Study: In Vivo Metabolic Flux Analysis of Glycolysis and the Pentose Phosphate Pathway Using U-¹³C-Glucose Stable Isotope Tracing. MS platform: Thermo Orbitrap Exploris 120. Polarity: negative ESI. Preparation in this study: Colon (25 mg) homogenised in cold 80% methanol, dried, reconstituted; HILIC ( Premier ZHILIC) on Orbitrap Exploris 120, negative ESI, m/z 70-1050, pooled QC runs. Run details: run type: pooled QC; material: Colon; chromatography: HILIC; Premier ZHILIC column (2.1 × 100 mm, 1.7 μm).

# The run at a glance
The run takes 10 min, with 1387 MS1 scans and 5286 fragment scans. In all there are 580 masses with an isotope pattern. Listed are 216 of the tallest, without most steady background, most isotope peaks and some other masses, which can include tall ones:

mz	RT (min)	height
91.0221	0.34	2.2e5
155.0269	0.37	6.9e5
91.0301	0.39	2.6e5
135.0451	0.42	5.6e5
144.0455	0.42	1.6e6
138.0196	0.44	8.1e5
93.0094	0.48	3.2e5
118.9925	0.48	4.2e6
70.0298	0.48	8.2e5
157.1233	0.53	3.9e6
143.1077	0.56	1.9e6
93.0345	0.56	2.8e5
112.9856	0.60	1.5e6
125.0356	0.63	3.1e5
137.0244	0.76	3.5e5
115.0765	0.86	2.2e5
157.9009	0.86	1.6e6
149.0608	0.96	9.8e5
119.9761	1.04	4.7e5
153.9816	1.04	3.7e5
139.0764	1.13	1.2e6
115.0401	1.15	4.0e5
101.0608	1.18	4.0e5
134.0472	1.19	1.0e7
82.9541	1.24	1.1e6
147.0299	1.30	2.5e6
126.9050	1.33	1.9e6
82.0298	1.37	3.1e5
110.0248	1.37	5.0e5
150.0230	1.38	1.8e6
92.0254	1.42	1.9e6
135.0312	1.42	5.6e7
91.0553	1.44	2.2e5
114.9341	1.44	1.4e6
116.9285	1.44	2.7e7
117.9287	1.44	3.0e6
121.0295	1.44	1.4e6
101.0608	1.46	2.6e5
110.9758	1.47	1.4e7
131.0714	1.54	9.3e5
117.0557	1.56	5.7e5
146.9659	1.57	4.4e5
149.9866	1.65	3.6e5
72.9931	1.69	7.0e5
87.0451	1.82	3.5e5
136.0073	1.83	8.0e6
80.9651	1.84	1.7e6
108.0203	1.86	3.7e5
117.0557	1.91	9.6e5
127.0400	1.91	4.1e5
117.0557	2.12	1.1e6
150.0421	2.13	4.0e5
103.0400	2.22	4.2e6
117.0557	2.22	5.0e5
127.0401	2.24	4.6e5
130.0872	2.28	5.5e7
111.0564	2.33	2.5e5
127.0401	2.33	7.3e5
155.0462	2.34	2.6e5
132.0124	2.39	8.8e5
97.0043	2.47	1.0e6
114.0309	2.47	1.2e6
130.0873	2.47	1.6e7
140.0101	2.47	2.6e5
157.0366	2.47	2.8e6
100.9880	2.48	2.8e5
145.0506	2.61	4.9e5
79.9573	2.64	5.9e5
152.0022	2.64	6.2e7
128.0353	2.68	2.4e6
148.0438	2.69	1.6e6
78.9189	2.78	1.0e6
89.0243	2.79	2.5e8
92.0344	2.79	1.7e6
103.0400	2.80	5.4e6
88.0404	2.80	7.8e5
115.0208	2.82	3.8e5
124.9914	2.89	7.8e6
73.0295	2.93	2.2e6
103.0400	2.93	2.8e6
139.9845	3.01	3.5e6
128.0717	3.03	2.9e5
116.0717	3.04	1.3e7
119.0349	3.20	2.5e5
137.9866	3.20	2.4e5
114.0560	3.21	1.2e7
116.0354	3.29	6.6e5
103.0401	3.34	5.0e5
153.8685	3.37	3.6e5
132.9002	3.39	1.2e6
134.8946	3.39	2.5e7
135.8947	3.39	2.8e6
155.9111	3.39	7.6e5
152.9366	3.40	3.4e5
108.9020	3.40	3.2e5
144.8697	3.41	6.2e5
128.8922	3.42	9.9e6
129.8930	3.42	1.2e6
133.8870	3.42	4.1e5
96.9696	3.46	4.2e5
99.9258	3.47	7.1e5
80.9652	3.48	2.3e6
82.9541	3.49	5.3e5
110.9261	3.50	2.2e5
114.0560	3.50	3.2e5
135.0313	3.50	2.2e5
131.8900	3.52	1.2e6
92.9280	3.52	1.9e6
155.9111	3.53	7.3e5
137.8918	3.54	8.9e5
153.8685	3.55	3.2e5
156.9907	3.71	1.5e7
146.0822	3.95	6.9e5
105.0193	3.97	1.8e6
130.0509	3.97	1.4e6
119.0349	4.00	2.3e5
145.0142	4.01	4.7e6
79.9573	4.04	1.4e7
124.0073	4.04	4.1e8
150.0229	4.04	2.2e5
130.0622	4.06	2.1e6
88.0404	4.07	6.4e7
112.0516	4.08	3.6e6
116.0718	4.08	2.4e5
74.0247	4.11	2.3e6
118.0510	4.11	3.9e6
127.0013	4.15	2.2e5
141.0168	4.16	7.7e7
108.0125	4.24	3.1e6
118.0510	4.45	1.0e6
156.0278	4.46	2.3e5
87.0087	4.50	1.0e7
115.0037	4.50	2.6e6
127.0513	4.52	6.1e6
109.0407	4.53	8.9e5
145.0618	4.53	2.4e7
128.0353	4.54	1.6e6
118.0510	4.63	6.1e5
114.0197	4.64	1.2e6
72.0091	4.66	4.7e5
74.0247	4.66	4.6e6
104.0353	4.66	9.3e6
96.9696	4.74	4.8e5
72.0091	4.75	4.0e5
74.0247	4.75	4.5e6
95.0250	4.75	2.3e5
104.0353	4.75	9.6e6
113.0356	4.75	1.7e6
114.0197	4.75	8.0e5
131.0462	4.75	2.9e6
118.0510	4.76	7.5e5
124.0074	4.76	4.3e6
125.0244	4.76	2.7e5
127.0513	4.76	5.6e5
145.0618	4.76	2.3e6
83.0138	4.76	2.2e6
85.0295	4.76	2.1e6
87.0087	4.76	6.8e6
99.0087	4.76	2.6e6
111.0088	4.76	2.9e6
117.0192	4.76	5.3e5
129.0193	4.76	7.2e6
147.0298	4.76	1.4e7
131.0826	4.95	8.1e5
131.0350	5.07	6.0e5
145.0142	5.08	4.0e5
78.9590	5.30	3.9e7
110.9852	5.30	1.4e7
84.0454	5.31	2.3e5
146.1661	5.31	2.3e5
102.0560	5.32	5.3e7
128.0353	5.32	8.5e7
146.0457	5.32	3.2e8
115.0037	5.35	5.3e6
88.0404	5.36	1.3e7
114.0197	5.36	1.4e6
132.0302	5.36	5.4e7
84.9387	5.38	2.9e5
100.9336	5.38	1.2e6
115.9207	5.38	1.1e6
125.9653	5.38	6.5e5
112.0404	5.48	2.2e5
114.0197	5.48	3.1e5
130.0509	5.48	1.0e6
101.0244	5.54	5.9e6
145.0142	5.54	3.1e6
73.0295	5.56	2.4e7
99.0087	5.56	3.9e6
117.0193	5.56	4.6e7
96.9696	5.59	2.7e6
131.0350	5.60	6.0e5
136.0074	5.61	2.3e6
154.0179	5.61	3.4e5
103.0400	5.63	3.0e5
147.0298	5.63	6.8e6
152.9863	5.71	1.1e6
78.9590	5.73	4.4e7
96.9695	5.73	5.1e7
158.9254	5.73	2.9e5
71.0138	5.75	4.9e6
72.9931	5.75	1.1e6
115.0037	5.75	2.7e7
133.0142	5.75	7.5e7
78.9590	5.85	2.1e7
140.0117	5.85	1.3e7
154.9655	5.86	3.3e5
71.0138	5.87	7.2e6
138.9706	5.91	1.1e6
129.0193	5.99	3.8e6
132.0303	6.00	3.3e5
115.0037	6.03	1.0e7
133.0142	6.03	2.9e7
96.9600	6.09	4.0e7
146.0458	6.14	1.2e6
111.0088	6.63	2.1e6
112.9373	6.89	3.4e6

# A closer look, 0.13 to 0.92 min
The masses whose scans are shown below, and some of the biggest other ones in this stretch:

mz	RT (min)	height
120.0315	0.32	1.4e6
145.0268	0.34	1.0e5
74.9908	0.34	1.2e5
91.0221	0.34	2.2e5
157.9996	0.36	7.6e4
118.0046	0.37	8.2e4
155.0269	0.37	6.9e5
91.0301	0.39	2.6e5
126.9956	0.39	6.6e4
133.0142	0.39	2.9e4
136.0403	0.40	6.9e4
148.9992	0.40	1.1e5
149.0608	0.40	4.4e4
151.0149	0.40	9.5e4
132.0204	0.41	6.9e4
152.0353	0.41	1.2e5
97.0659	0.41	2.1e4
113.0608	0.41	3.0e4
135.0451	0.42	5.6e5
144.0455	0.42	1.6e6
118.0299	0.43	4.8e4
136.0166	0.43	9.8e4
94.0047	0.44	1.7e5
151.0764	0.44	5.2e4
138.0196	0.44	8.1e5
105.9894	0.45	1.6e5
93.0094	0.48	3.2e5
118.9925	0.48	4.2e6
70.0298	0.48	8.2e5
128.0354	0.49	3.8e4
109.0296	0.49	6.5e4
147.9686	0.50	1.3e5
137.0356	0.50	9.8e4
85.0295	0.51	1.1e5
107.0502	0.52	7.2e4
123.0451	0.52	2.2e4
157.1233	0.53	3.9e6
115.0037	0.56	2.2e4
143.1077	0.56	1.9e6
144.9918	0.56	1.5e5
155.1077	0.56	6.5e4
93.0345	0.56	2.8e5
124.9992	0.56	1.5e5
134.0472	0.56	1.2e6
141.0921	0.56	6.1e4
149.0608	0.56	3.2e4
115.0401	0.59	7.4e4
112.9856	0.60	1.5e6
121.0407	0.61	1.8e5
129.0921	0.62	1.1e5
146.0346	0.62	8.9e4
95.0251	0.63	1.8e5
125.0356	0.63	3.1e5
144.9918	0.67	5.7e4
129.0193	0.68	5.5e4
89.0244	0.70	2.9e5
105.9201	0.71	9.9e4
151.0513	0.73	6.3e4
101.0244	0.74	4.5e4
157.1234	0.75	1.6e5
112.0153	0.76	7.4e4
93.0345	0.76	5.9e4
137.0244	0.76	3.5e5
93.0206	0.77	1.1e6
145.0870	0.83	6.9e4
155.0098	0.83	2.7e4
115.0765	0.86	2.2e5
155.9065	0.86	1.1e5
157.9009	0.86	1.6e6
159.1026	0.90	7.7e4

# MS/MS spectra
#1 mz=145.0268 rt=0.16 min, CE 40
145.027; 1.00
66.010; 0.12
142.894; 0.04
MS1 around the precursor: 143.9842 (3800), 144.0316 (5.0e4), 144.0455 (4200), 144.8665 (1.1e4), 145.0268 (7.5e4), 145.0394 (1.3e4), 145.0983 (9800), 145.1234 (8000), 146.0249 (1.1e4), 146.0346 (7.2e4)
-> Ion formula C5HN6-; adduct and structure open. A better scan would help confirm this.

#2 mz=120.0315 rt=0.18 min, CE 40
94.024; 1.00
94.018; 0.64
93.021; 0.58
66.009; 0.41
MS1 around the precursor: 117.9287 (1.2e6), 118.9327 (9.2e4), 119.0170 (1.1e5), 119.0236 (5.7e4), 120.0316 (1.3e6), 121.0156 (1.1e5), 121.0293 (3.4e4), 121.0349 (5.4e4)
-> Ion C4H2N5-, likely [M-H]- of C4H3N5; structure open. Some main peaks are unassigned, so the spectrum may be mixed.

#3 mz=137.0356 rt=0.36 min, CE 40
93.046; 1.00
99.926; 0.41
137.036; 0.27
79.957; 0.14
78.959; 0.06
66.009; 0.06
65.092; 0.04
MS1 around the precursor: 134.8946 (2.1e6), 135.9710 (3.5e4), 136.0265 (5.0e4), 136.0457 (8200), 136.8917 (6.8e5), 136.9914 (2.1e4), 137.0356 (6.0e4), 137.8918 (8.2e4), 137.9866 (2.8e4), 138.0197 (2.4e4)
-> Ion formula C6H5N2O2-; adduct and structure open. A better scan would help confirm this. (p = 0.98) The spectrum may be mixed.
Peak assignments: 137.036: precursor; 93.046: C5H5N2-

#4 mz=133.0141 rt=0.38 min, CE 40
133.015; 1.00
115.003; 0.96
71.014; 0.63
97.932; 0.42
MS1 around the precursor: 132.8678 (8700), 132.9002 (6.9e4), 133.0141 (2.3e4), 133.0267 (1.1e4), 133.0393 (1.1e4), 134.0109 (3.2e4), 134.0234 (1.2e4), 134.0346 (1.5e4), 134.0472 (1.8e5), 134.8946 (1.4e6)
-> Ion formula C4H5O5-; adduct and structure open. (p = 1.00).
Peak assignments: 133.015: precursor; 115.003: C4H3O4-; 71.014: C3H3O2-

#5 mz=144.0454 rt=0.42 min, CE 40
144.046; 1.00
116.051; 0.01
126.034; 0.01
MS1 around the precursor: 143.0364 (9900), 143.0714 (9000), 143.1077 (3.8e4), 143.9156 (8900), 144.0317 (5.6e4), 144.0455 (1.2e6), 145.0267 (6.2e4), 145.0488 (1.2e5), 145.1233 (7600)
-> Ion C9H6NO-, likely [M-H]- of C9H7NO; structure open. (p = 0.99).
Ranked candidates for C9H7NO [M-H]-: 32% Indole-3-carboxaldehyde, O=Cc1c[nH]c2ccccc12; 68% something else
Peak assignments: 144.046: precursor; 116.051: C8H6N-

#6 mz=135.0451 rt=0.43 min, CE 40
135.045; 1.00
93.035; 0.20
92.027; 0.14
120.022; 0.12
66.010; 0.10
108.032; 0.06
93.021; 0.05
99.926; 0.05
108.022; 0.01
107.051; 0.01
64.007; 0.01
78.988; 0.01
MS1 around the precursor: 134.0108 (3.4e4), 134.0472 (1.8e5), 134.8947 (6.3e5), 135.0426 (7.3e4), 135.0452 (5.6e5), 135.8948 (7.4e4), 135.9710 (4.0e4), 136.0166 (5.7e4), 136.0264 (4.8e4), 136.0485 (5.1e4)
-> Ion C8H7O2-, likely [M-H]- of C8H8O2; structure open. (p = 0.95).
Ranked candidates for C8H8O2 [M-H]-: 13% 3-Hydroxyacetophenone, CC(=O)c1cccc(O)c1; 13% 4-Hydroxyacetophenone, CC(=O)c1ccc(O)cc1; 8% 1-[5-(hydroxymethylidene)cyclopenta-1,3-dien-1-yl]ethanone, CC(=O)C1=CC=CC1=CO; 6% 2'-Hydroxyacetophenone, CC(=O)c1ccccc1O; 4% Anisaldehyde, COc1ccc(C=O)cc1; 56% something else
Peak assignments: 135.045: precursor; 120.022: C7H4O2-•; 93.035: C6H5O-; 92.027: C6H4O-•

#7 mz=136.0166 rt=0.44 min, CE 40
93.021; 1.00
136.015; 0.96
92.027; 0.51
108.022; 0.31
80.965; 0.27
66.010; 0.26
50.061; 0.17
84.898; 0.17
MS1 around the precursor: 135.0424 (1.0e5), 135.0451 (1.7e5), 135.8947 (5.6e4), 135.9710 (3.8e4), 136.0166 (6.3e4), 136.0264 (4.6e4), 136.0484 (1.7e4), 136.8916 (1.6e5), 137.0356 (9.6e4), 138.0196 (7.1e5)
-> Precursor loses CO to 108.022, CO2 to 92.027. The spectrum may be mixed.

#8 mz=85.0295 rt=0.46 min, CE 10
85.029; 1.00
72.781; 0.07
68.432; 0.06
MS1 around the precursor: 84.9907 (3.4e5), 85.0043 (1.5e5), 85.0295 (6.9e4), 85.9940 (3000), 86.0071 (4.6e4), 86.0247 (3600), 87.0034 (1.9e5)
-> Ion formula C4H5O2-; adduct and structure open. A better scan would help confirm this. The spectrum may be mixed.

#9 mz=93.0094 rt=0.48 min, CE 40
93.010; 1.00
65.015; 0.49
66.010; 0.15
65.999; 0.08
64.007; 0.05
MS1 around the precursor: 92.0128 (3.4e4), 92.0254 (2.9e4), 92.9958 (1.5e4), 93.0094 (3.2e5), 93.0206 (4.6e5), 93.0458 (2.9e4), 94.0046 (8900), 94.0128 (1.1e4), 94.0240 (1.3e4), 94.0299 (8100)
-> Ion C4HN2O-, likely [M-H]- of C4H2N2O; structure open. (p = 0.97).
Ranked candidates for C4H2N2O [M-H]-: 40% 2-(hydroxymethylidene)propanedinitrile, N#CC(C#N)=CO; 60% something else
Peak assignments: 93.010: precursor; 65.999: C3NO-; 65.015: C3HN2-; 64.007: C3N2-•

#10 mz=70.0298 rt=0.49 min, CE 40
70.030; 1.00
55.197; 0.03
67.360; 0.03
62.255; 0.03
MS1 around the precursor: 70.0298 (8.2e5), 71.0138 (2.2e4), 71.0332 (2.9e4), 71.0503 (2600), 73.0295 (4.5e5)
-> Tentative composition C3H4NO-. Another ion of the same compound would help confirm this.

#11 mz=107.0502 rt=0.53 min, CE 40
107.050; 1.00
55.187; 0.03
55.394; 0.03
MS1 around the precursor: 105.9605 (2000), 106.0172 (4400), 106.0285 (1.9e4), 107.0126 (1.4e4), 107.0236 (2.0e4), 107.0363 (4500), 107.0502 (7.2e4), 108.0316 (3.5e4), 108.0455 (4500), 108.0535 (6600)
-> Tentative composition C7H7O-. May be an in-source fragment.

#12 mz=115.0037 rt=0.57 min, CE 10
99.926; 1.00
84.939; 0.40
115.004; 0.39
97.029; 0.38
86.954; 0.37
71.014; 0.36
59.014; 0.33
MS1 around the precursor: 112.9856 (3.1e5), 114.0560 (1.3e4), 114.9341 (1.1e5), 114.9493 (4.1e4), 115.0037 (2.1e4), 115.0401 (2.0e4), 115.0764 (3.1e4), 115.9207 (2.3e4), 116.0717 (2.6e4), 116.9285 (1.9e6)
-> Ion C4H3O4-, likely [M-H]- of C4H4O4; structure open. The spectrum may be mixed.

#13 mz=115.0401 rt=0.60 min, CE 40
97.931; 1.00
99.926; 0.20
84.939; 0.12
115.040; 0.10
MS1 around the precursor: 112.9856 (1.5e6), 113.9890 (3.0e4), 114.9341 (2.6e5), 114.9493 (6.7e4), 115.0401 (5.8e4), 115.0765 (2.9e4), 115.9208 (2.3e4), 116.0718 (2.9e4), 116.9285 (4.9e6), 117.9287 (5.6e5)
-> Tentative composition C5H7O3-. The spectrum may be mixed.

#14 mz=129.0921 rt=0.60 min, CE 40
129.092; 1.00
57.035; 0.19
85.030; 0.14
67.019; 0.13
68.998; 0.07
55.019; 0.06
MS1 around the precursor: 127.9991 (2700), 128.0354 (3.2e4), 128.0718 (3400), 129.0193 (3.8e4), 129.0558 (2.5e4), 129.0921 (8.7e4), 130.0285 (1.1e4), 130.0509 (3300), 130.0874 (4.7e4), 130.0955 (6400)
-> Ion C7H13O2-, likely [M-H]- of C7H14O2; structure open. (p = 0.96). Likely class: Fatty Acyls.
Peak assignments: 129.092: precursor; 85.030: C4H5O2-; 67.019: C4H3O-; 57.035: C3H5O-; 55.019: C3H3O-

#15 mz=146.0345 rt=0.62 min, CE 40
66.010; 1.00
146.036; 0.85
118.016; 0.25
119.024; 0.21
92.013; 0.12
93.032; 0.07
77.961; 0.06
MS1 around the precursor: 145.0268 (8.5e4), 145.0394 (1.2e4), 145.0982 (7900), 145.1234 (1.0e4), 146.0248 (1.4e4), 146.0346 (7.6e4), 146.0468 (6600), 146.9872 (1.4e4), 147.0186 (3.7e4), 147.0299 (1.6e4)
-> Tentative composition C7H4N3O-. (p = 0.68)

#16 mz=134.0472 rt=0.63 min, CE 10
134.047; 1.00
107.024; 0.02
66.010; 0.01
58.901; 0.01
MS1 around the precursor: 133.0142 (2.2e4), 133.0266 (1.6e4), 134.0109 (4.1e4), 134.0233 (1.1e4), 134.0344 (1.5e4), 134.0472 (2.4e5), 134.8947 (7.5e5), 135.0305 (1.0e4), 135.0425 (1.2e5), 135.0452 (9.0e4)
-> Ion formula C5H4N5-; adduct and structure open. (p = 0.99)

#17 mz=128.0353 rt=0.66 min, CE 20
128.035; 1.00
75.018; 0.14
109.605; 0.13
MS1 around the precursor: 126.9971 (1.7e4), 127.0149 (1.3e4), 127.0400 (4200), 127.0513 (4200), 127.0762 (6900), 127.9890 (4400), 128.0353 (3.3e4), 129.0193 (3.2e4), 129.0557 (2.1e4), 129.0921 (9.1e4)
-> Tentative composition C5H6NO3-. A better scan would help confirm this.

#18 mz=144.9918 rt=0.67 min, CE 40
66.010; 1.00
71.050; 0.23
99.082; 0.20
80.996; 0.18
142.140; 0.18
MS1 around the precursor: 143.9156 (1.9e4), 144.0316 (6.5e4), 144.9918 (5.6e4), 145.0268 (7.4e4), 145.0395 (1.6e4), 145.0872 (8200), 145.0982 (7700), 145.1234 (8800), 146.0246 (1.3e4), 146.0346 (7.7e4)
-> No annotation. The spectrum may be mixed.

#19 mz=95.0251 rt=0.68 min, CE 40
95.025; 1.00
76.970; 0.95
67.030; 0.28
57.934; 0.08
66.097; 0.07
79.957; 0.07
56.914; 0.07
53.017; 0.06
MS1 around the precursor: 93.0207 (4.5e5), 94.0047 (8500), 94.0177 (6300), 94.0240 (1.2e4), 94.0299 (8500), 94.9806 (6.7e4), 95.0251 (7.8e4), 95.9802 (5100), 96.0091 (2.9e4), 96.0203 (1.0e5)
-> Tentative composition C4H3N2O-. The call may need more than this one scan. The spectrum may be mixed.

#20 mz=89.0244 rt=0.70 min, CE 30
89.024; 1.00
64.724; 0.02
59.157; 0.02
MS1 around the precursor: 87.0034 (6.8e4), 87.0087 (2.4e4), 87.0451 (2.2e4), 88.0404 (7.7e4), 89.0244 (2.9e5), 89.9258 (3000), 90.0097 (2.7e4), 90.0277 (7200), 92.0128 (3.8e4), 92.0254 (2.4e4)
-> Tentative composition C3H5O3-. Another ion of the same compound would help confirm this.

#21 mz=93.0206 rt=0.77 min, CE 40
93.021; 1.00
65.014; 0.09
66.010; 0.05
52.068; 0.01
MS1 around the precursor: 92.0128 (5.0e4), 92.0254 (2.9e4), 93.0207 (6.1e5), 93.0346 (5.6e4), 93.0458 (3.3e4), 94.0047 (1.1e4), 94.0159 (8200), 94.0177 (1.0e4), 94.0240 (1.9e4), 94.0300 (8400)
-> Ion C3HN4-, likely [M-H]- of C3H2N4; structure open.

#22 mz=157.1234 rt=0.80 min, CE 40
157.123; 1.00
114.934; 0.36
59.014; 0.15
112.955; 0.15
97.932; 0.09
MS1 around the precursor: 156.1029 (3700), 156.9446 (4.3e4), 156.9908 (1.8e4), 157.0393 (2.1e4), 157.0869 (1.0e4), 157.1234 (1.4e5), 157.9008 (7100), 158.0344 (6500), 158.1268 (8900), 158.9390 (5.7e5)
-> Ion C9H17O2-, likely [M-H]- of C9H18O2; structure open.

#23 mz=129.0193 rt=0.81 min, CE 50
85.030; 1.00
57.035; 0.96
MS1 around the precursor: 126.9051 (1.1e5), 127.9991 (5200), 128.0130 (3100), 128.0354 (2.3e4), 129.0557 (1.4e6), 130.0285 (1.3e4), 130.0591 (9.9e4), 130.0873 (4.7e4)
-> Ion formula C5H5O4-; adduct and structure open. A better scan would help confirm this. (p = 0.97) The spectrum may be mixed.
Peak assignments: 85.030: C4H5O2-; 57.035: C3H5O-

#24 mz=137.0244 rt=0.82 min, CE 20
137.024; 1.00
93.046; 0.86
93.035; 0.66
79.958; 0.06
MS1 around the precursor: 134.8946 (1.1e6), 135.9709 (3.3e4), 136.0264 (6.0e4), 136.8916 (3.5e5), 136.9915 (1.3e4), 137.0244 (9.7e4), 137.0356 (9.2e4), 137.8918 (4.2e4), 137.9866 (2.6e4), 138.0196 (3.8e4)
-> Ion C7H5O3-, likely [M-H]- of C7H6O3; structure open. The spectrum may be mixed.

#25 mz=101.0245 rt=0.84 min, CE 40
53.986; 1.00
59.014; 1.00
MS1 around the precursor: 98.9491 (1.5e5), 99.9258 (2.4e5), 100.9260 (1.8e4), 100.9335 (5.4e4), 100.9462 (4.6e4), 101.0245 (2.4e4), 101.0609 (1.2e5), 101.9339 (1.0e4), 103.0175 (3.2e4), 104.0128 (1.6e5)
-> Ion formula C4H5O3-; adduct and structure open. A better scan would help confirm this. (p = 0.98) The spectrum may be mixed.
Peak assignments: 59.014: C2H3O2-

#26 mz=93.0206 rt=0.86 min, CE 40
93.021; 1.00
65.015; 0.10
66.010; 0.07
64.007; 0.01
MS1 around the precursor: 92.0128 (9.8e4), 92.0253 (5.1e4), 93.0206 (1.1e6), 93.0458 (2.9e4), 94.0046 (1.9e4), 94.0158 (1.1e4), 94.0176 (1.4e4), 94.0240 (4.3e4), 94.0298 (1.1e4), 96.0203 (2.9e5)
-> Ion C3HN4-, likely [M-H]- of C3H2N4; structure open.

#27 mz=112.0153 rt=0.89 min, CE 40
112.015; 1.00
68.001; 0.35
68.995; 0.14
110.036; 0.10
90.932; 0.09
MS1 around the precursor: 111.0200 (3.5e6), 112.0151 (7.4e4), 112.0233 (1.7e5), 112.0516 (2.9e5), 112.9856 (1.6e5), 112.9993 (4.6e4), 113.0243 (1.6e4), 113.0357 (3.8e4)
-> Tentative composition C3H2N3O2-. (p = 0.83) The spectrum may be mixed.
Peak assignments: 112.015: precursor; 68.001: C2N2O-•

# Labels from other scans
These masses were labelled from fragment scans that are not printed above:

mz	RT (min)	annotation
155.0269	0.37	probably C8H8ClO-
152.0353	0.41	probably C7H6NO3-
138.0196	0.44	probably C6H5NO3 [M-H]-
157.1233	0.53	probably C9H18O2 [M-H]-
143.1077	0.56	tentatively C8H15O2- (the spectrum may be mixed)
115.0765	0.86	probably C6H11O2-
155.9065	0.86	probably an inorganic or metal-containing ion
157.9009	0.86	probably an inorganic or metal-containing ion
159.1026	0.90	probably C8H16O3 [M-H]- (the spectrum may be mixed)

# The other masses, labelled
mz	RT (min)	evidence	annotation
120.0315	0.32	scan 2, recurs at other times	probably C4H3N5 [M-H]- (the spectrum may be mixed) (perhaps background, or a peak's tail)
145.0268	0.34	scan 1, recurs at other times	probably C5HN6- (perhaps background, or a peak's tail)
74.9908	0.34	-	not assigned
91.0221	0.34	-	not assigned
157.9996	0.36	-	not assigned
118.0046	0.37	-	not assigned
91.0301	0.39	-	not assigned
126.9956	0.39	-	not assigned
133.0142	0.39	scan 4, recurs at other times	C4H5O5- (perhaps background, or a peak's tail)
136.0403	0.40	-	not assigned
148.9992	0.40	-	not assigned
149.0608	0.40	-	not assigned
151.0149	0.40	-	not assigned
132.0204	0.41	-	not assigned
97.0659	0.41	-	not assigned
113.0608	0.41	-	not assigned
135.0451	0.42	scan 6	probably C8H8O2 [M-H]-
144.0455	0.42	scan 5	probably C9H7NO [M-H]-
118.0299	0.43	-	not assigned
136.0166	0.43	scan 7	not assigned
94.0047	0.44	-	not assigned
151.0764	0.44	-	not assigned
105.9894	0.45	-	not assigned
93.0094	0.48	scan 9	probably C4H2N2O [M-H]-
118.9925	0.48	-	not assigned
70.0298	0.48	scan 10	tentatively C3H4NO-
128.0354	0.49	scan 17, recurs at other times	tentatively C5H6NO3- (perhaps background, or a peak's tail)
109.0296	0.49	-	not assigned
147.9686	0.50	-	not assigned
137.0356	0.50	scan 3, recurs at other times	probably C6H5N2O2- (the spectrum may be mixed) (perhaps background, or a peak's tail)
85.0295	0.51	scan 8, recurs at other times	probably C4H5O2- (the spectrum may be mixed) (perhaps background, or a peak's tail)
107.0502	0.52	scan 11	tentatively C7H7O-
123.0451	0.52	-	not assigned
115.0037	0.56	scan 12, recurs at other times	probably C4H4O4 [M-H]- (the spectrum may be mixed) (perhaps background, or a peak's tail)
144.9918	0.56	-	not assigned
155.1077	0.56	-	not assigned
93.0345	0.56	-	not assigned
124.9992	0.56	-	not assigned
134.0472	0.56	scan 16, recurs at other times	C5H4N5- (perhaps background, or a peak's tail)
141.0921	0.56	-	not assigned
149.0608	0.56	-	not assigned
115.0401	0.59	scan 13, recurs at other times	tentatively C5H7O3- (the spectrum may be mixed) (perhaps background, or a peak's tail)
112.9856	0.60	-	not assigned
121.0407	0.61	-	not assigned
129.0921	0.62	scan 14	probably C7H14O2 [M-H]-
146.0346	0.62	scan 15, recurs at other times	tentatively C7H4N3O- (perhaps background, or a peak's tail)
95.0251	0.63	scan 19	tentatively C4H3N2O- (the spectrum may be mixed)
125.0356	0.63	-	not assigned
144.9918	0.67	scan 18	not assigned
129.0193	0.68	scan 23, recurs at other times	probably C5H5O4- (the spectrum may be mixed) (perhaps background, or a peak's tail)
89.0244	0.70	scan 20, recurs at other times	tentatively C3H5O3- (perhaps background, or a peak's tail)
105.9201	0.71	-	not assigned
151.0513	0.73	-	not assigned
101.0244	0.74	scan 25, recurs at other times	probably C4H5O3- (the spectrum may be mixed) (perhaps background, or a peak's tail)
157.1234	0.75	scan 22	probably C9H18O2 [M-H]-
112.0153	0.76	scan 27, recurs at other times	tentatively C3H2N3O2- (the spectrum may be mixed) (perhaps background, or a peak's tail)
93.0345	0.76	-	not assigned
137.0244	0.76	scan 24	probably C7H6O3 [M-H]- (the spectrum may be mixed)
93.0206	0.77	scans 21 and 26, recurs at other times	probably C3H2N4 [M-H]- (perhaps background, or a peak's tail)
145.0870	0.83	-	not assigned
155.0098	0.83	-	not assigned